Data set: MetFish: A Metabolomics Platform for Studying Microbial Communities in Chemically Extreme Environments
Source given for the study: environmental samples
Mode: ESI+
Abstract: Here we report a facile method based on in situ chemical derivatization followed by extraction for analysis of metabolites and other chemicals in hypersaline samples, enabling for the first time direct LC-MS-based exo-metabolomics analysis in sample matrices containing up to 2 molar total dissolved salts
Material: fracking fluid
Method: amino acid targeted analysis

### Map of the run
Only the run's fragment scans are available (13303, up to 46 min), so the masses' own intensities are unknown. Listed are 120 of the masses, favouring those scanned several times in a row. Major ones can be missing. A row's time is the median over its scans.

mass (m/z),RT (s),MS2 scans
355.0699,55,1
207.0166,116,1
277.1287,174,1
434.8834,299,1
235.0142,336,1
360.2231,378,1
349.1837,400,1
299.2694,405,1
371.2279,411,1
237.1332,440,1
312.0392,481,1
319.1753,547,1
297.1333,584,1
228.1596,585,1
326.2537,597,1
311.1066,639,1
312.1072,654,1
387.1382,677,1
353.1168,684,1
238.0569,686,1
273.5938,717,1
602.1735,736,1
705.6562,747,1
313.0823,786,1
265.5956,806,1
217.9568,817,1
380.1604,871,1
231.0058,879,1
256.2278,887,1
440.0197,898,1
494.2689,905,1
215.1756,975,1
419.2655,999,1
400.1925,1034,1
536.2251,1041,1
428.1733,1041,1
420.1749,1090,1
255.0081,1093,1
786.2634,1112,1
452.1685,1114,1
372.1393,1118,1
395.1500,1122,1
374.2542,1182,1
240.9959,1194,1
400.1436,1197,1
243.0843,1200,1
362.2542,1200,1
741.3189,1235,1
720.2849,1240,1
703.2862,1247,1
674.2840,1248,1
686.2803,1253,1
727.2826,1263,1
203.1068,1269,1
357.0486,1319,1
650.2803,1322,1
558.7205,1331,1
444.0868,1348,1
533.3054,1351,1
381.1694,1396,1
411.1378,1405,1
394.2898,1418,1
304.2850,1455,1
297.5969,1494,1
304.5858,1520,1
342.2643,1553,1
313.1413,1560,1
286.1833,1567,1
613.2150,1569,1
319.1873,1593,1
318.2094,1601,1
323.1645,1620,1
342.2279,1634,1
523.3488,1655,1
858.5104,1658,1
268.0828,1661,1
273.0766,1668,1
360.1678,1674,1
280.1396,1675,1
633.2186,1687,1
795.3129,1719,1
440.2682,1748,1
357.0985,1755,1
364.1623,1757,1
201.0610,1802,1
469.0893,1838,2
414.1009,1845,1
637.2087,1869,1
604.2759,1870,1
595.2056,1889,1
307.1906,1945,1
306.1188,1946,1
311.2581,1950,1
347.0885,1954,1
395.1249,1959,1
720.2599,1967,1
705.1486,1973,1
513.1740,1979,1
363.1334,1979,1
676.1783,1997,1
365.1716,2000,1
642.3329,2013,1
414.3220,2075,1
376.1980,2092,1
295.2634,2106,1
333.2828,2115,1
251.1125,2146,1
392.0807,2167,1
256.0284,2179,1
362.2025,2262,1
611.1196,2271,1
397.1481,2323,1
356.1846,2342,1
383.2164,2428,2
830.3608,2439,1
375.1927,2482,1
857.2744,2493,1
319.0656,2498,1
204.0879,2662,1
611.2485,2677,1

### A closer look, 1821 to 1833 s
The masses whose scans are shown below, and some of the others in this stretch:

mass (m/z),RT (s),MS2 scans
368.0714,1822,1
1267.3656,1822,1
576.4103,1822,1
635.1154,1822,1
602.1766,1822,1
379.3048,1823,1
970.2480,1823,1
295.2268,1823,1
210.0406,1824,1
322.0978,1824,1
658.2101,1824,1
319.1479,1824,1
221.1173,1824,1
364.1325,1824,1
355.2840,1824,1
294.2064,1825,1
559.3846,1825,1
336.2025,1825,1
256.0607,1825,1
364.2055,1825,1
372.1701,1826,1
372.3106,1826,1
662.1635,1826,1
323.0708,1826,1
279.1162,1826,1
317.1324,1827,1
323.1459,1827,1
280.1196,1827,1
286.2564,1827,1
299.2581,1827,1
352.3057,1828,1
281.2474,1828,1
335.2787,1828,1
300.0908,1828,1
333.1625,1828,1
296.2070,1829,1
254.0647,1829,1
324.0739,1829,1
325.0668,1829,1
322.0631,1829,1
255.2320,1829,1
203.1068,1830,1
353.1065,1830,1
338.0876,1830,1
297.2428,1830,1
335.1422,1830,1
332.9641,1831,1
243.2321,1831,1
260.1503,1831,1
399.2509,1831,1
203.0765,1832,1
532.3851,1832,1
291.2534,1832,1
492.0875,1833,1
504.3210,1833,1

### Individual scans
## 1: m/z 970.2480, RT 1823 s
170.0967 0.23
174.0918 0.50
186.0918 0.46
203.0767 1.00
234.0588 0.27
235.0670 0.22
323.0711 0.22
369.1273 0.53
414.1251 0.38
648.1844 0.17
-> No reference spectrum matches. Formula: undetermined.

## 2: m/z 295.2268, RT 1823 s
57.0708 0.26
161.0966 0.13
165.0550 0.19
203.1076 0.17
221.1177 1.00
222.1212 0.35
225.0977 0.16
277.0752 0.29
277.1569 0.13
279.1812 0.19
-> Ion formula probably C18H31O3+. Much of the strong signal is not assigned to this ion.

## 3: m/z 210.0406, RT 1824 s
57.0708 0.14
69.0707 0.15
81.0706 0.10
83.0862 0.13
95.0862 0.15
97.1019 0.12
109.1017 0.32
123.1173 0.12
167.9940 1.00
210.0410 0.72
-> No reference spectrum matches. Formula: undetermined. Neutral losses: C3H6 to 167.9940.

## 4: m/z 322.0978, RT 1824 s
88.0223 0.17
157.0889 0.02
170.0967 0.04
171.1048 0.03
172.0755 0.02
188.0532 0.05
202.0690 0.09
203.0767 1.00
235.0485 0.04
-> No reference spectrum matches. Formula: undetermined.

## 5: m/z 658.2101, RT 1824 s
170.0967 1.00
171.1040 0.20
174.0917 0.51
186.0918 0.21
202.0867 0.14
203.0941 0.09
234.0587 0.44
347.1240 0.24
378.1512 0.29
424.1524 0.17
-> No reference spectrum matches. Formula: undetermined.

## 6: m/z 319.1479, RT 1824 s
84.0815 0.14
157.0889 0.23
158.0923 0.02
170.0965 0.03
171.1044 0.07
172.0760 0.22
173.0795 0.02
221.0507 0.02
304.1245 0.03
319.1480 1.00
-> [M+H]+ of C17H22N2O2S, probably N,N-dimethyl-5-piperidin-1-ylsulfonylnaphthalen-1-amine, CN(C)c1cccc2c(S(=O)(=O)N3CCCCC3)cccc12. Likely class: Naphthalenes.
Possible structures for C17H22N2O2S [M+H]+ (probability): N,N-dimethyl-5-piperidin-1-ylsulfonylnaphthalen-1-amine, CN(C)c1cccc2c(S(=O)(=O)N3CCCCC3)cccc12, p=0.74 | not listed, p=0.26
Peak formulas, by exact mass: 84.0815: C5H10N+ tetrahydropyridinium (piperidine type) | 157.0889: C11H11N+• | 172.0760: C11H10NO+ | 221.0507: C11H11NO2S+• | 304.1245: C16H20N2O2S+• | 319.1480: C17H23N2O2S+ (precursor)

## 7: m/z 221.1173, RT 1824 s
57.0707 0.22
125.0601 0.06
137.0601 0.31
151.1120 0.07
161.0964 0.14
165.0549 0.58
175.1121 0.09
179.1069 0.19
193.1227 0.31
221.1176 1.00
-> The ion is C13H17O3+.
Peak formulas, by exact mass: 57.0707: C4H9+ | 125.0601: C7H9O2+ (C6H8O lost) | 137.0601: C8H9O2+ (C5H8O lost) | 151.1120: C10H15O+ (C3H2O2 lost) | 161.0964: C11H13O+ (C2H4O2 lost) | 165.0549: C9H9O3+ (C4H8 lost) | 175.1121: C12H15O+ (CH2O2 lost) | 179.1069: C11H15O2+ (C2H2O lost) | 193.1227: C12H17O2+ (CO lost) | 221.1176: C13H17O3+ (precursor)

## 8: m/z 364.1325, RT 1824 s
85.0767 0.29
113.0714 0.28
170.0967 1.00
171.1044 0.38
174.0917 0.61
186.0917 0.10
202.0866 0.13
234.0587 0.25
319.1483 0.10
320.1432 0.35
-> C17H22N3O4S+; most likely C17H21N3O4S as [M+H]+. No structure assigned.
Peak formulas, by exact mass: 85.0767: C4H9N2+ | 113.0714: C5H9N2O+ | 186.0917: C12H12NO+ | 202.0866: C12H12NO2+ | 234.0587: C12H12NO2S+ | 320.1432: C16H22N3O2S+ (CO2 lost)

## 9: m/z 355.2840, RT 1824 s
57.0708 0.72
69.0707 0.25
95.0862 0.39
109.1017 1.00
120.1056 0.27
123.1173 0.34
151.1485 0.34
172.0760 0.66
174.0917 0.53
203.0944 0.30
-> Ion formula probably C21H39O4+.
Peak formulas, by exact mass: 57.0708: C4H9+ | 69.0707: C5H9+ | 95.0862: C7H11+ | 109.1017: C8H13+ | 123.1173: C9H15+ | 151.1485: C11H19+

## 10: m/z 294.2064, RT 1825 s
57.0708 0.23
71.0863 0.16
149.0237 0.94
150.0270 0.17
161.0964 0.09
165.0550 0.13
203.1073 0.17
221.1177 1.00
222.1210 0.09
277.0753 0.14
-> C17H28NO3+; most likely C17H24O3 as [M+NH4]+. No structure assigned.
Peak formulas, by exact mass: 57.0708: C4H9+ | 71.0863: C5H11+ | 149.0237: C8H5O3+ | 161.0964: C11H13O+ | 165.0550: C9H9O3+ | 221.1177: C13H17O3+ (C4H11N lost)

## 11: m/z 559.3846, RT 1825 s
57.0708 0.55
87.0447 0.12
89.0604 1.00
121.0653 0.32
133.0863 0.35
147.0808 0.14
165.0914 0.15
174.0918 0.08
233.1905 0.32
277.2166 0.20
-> Tentatively Anapoe-X-114, CC(C)(C)CC(C)(C)c1ccc(OCCOCCOCCOCCOCCOCCOCCOCCO)cc1 (C30H54O9, [M+H]+). Likely class: Benzene and substituted derivatives.
Possible structures for C30H54O9 [M+H]+ (probability): Anapoe-X-114, CC(C)(C)CC(C)(C)c1ccc(OCCOCCOCCOCCOCCOCCOCCOCCO)cc1, p=0.69 | not listed, p=0.31
Peak formulas, by exact mass: 57.0708: C4H9+ | 87.0447: C4H7O2+ | 89.0604: C4H9O2+ | 121.0653: C8H9O+ | 133.0863: C6H13O3+ | 147.0808: C10H11O+ | 165.0914: C10H13O2+ | 233.1905: C16H25O+ | 277.2166: C18H29O2+

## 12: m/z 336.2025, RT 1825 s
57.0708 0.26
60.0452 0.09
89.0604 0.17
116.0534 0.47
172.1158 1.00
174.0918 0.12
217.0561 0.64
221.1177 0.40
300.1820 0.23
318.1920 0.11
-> Ion formula probably C15H30NO7+. The call may need more than this one scan. Much of the strong signal is not assigned to this ion.

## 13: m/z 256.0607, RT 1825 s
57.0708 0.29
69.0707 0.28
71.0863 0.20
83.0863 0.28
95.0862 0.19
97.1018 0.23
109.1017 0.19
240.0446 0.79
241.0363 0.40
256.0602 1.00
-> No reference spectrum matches. Formula: undetermined. Small ions: 71.0863 C5H11+, 69.0707 C5H9+, 57.0708 C4H9+.

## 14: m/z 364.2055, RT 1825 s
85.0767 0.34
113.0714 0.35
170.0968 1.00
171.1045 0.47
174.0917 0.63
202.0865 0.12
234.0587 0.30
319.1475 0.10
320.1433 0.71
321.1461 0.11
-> Ion formula probably C19H30N3O2S+.
Peak formulas, by exact mass: 85.0767: C4H9N2+ | 113.0714: C5H9N2O+ | 202.0865: C12H12NO2+ | 234.0587: C12H12NO2S+ | 320.1433: C16H22N3O2S+ (C3H8 lost)

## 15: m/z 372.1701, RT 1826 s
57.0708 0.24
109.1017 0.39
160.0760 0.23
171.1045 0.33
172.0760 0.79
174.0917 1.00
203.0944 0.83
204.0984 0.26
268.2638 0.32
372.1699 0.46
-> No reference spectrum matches. Formula: undetermined. Small ions: 109.1017 C8H13+, 57.0708 C4H9+.

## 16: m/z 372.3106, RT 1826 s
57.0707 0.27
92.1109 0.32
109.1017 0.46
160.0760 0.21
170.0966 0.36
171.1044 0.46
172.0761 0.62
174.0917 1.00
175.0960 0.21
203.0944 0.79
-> Ion formula probably C21H42NO4+.

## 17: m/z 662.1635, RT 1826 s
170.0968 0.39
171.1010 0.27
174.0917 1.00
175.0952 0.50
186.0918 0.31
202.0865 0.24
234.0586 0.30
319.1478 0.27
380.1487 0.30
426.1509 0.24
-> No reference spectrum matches. Formula: undetermined.

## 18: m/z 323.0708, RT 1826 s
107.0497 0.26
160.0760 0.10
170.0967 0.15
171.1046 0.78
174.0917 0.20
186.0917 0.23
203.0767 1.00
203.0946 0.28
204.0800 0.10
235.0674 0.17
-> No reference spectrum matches. Formula candidates: C14H15N2O5S+, score 0.24. Small ions: 107.0497 C7H7O+.

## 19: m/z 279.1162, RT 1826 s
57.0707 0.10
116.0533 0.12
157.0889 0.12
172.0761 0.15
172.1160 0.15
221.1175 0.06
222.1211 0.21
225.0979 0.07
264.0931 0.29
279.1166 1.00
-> C14H19N2O2S+; most likely C14H18N2O2S as [M+H]+. No structure assigned. Likely class: Naphthalenes.
Peak formulas, by exact mass: 57.0707: C4H9+ | 116.0533: C5H10NS+ | 157.0889: C11H11N+• | 172.0761: C11H10NO+ | 264.0931: C13H16N2O2S+• | 279.1166: C14H19N2O2S+ (precursor)

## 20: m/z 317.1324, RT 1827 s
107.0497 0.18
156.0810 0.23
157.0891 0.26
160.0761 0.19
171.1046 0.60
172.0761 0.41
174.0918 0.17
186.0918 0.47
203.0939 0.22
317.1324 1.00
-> C17H21N2O2S+; most likely C17H20N2O2S as [M+H]+. No structure assigned. Likely class: Naphthalenes.
Peak formulas, by exact mass: 107.0497: C7H7O+ | 156.0810: C11H10N+ | 157.0891: C11H11N+• | 160.0761: C10H10NO+ | 172.0761: C11H10NO+ | 186.0918: C12H12NO+ | 317.1324: C17H21N2O2S+ (precursor)

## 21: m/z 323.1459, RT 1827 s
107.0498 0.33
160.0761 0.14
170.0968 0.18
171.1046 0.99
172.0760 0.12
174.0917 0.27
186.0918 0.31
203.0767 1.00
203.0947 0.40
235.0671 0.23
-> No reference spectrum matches. Formula: undetermined. Small ions: 107.0498 C7H7O+.

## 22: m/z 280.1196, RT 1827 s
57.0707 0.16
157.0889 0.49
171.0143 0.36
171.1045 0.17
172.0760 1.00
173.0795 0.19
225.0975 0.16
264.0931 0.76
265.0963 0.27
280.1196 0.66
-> C14H19N2O2S+; most likely C14H18N2O2S as [M+H]+. No structure assigned. The selected precursor is its M+1 isotope peak.

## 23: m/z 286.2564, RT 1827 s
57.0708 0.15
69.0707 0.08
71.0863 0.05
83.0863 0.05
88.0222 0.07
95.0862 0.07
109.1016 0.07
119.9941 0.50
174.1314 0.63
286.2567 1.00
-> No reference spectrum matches. Formula: undetermined. Small ions: 83.0863 C6H11+, 71.0863 C5H11+, 69.0707 C5H9+, 57.0708 C4H9+.

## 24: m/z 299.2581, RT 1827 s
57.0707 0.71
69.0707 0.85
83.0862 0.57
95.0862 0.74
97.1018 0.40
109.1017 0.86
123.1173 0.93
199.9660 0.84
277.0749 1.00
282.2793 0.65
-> C18H35O3+; most likely C18H34O3 as [M+H]+. No structure assigned.
Peak formulas, by exact mass: 57.0707: C4H9+ | 69.0707: C5H9+ | 83.0862: C6H11+ | 95.0862: C7H11+ | 97.1018: C7H13+ | 109.1017: C8H13+ | 123.1173: C9H15+

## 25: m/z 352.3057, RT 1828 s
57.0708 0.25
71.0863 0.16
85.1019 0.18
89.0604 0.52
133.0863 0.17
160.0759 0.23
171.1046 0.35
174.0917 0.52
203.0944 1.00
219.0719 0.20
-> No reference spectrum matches. Formula: undetermined. Small ions: 89.0604 C4H9O2+, 85.1019 C6H13+, 71.0863 C5H11+, 57.0708 C4H9+. Possible markers: 89.0604 (polyethylene glycol unit).

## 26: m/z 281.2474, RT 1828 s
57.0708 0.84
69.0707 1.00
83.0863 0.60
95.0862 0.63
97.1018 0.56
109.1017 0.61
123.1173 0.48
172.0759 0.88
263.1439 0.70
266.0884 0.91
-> The ion is C18H33O2+.
Peak formulas, by exact mass: 57.0708: C4H9+ | 69.0707: C5H9+ | 83.0863: C6H11+ | 95.0862: C7H11+ | 97.1018: C7H13+ | 109.1017: C8H13+ | 123.1173: C9H15+

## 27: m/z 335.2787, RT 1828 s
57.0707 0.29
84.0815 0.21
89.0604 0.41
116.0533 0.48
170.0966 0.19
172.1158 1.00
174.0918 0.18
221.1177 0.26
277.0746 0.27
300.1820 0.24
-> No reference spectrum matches. Formula: undetermined. Small ions: 89.0604 C4H9O2+, 84.0815 C5H10N+, 57.0707 C4H9+. Possible markers: 89.0604 (polyethylene glycol unit), 84.0815 (lysine or pipecolate immonium).

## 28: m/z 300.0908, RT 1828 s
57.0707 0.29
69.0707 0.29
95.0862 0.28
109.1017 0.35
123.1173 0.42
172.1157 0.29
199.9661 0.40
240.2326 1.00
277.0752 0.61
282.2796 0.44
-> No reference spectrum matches. Formula: undetermined. Small ions: 123.1173 C9H15+, 109.1017 C8H13+, 95.0862 C7H11+, 69.0707 C5H9+, 57.0707 C4H9+.

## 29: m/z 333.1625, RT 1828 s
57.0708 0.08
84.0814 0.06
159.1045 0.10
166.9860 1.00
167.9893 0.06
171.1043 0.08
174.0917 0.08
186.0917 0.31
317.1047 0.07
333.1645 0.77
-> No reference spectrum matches. Formula: undetermined. Small ions: 84.0814 C5H10N+, 57.0708 C4H9+.

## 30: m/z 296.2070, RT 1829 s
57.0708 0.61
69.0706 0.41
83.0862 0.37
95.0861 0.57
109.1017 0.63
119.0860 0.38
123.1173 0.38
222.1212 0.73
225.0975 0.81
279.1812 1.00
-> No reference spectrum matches. Formula: undetermined. Neutral losses: NH3 to 279.1812. Small ions: 95.0861 C7H11+, 83.0862 C6H11+, 69.0706 C5H9+, 57.0708 C4H9+.

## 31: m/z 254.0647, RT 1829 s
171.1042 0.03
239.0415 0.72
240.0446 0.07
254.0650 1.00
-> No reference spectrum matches. Formula candidates: C15H12NOS+, score 0.15.

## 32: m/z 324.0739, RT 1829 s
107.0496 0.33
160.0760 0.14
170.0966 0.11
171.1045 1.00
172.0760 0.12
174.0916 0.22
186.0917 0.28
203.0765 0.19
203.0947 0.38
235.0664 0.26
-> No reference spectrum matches. Formula candidates: C15H18NO3S2+, score 0.08. Small ions: 107.0496 C7H7O+.

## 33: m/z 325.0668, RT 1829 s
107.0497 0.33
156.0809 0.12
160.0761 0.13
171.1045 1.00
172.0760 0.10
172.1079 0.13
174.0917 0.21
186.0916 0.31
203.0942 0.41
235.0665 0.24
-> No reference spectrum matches. Formula: undetermined. Small ions: 107.0497 C7H7O+.

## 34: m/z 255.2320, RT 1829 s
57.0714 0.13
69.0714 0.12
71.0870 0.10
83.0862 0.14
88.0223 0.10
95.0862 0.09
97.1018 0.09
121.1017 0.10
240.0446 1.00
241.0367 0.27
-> The ion is C16H31O2+.

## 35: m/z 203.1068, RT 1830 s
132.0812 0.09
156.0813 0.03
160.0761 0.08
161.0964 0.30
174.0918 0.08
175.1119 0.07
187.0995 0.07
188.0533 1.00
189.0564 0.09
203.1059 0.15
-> Ion formula probably C13H15O2+. Another ion of the same compound would help confirm this.

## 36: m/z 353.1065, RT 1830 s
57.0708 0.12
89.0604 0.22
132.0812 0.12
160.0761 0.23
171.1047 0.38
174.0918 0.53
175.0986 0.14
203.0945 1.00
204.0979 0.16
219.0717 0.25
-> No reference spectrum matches. Formula: undetermined. Small ions: 132.0812 C9H10N+, 89.0604 C4H9O2+, 57.0708 C4H9+. Possible markers: 89.0604 (polyethylene glycol unit).

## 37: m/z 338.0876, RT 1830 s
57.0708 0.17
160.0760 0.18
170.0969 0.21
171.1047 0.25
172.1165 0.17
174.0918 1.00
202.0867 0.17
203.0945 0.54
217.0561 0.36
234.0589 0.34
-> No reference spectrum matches. Formula candidates: C16H20NO3S2+, score 0.14. Small ions: 57.0708 C4H9+.

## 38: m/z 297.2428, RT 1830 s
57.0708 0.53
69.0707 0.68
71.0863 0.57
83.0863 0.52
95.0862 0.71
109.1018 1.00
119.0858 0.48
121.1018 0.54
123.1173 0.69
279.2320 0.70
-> The ion is C18H33O3+.
Peak formulas, by exact mass: 57.0708: C4H9+ | 69.0707: C5H9+ | 71.0863: C5H11+ | 83.0863: C6H11+ | 95.0862: C7H11+ | 109.1018: C8H13+ | 119.0858: C9H11+ | 121.1018: C9H13+ | 123.1173: C9H15+

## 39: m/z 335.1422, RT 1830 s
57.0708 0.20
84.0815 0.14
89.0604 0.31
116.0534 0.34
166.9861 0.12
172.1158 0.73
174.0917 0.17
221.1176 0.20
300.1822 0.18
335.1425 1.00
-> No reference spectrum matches. Formula: undetermined. Small ions: 89.0604 C4H9O2+, 84.0815 C5H10N+, 57.0708 C4H9+. Possible markers: 89.0604 (polyethylene glycol unit), 84.0815 (lysine or pipecolate immonium).

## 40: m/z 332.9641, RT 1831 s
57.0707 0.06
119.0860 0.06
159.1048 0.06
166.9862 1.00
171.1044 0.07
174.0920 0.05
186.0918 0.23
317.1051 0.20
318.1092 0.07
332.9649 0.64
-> The ion at 166.9862 would be the monomer if this is a proton-bound dimer. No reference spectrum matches. Formula candidates: C10H6FN2O6S2+, score 0.27. Small ions: 119.0860 C9H11+, 57.0707 C4H9+.

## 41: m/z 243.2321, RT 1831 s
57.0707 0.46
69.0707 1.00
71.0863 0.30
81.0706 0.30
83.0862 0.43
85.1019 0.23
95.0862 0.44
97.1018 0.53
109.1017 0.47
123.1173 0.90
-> C15H31O2+; most likely C15H30O2 as [M+H]+. No structure assigned.
Peak formulas, by exact mass: 57.0707: C4H9+ | 69.0707: C5H9+ | 71.0863: C5H11+ | 81.0706: C6H9+ | 83.0862: C6H11+ | 85.1019: C6H13+ | 95.0862: C7H11+ | 97.1018: C7H13+ | 109.1017: C8H13+ | 123.1173: C9H15+

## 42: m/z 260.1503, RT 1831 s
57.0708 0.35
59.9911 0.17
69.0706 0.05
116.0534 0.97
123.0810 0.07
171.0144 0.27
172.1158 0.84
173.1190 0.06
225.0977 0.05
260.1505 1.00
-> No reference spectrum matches. Formula candidates: C13H26NS2+, score 0.26. Neutral losses: C8H13NO5 to 57.0708. Small ions: 123.0810 C8H11O+, 57.0708 C4H9+.

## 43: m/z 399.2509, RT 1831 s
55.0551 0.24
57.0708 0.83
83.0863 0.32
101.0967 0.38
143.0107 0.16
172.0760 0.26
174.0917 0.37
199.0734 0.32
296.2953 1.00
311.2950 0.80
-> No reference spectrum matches. Formula: undetermined. Small ions: 101.0967 C6H13O+, 83.0863 C6H11+, 57.0708 C4H9+, 55.0551 C4H7+.

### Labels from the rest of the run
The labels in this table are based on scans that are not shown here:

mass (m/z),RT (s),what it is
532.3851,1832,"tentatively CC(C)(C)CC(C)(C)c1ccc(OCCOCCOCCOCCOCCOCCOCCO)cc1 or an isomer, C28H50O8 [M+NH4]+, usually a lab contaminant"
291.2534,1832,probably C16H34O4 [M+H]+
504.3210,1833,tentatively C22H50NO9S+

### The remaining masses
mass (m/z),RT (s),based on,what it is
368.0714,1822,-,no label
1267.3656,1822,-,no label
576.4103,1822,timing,"probably [M+NH4]+ of the molecule that gives 559.3846 (tentatively Anapoe-X-114), usually a lab contaminant"
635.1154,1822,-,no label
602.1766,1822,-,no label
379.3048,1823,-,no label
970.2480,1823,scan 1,no label
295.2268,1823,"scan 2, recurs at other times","tentatively C18H31O3+ (the spectrum may be mixed) (perhaps background, or a peak's tail)"
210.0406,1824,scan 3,no label
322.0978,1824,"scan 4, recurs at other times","no label (perhaps background, or a peak's tail)"
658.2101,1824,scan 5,no label
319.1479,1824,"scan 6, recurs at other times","likely N,N-dimethyl-5-piperidin-1-ylsulfonylnaphthalen-1-amine, C17H22N2O2S [M+H]+ (perhaps background, or a peak's tail)"
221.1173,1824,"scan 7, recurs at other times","C13H17O3+ (perhaps background, or a peak's tail)"
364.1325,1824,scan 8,probably C17H21N3O4S [M+H]+
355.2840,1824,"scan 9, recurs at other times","tentatively C21H39O4+ (perhaps background, or a peak's tail)"
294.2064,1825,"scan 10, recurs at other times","probably C17H24O3 [M+NH4]+ (perhaps background, or a peak's tail)"
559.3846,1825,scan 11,"tentatively Anapoe-X-114, C30H54O9 [M+H]+, usually a lab contaminant"
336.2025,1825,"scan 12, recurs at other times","tentatively C15H30NO7+ (the spectrum may be mixed) (perhaps background, or a peak's tail)"
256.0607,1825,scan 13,no label
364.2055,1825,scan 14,tentatively C19H30N3O2S+
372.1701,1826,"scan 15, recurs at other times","no label (perhaps background, or a peak's tail)"
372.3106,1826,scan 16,tentatively C21H42NO4+
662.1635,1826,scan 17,no label
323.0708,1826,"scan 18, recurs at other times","no label (perhaps background, or a peak's tail)"
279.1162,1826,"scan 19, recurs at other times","probably C14H18N2O2S [M+H]+ (perhaps background, or a peak's tail)"
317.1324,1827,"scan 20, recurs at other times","probably C17H20N2O2S [M+H]+ (perhaps background, or a peak's tail)"
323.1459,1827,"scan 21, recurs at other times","no label (perhaps background, or a peak's tail)"
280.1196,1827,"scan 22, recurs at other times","perhaps an isotope peak of C14H19N2O2S+ (perhaps background, or a peak's tail)"
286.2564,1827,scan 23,no label
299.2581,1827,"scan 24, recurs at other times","probably C18H34O3 [M+H]+ (perhaps background, or a peak's tail)"
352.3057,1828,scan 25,no label
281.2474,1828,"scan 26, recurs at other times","C18H33O2+ (perhaps background, or a peak's tail)"
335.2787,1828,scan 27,no label
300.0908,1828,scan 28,no label
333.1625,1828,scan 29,no label
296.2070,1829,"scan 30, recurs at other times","no label (perhaps background, or a peak's tail)"
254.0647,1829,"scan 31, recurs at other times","no label (perhaps background, or a peak's tail)"
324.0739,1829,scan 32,no label
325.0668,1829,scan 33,no label
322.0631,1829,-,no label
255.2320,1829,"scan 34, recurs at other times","probably C16H31O2+ (perhaps background, or a peak's tail)"
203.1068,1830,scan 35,tentatively C13H15O2+
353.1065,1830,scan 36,no label
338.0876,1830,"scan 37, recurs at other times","no label (perhaps background, or a peak's tail)"
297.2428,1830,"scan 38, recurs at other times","C18H33O3+ (perhaps background, or a peak's tail)"
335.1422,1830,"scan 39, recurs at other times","no label (perhaps background, or a peak's tail)"
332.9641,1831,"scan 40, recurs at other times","no label (perhaps background, or a peak's tail)"
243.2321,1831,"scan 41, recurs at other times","probably C15H30O2 [M+H]+ (perhaps background, or a peak's tail)"
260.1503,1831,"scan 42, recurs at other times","no label (perhaps background, or a peak's tail)"
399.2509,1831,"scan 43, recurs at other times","no label (perhaps background, or a peak's tail)"
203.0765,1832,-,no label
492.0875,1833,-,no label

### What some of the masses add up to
- At 1825 s, 2 masses probably come from one molecule, tentatively Anapoe-X-114 (C30H54O9), usually a lab contaminant: 559.3846 [M+H]+ and 576.4103 [M+NH4]+.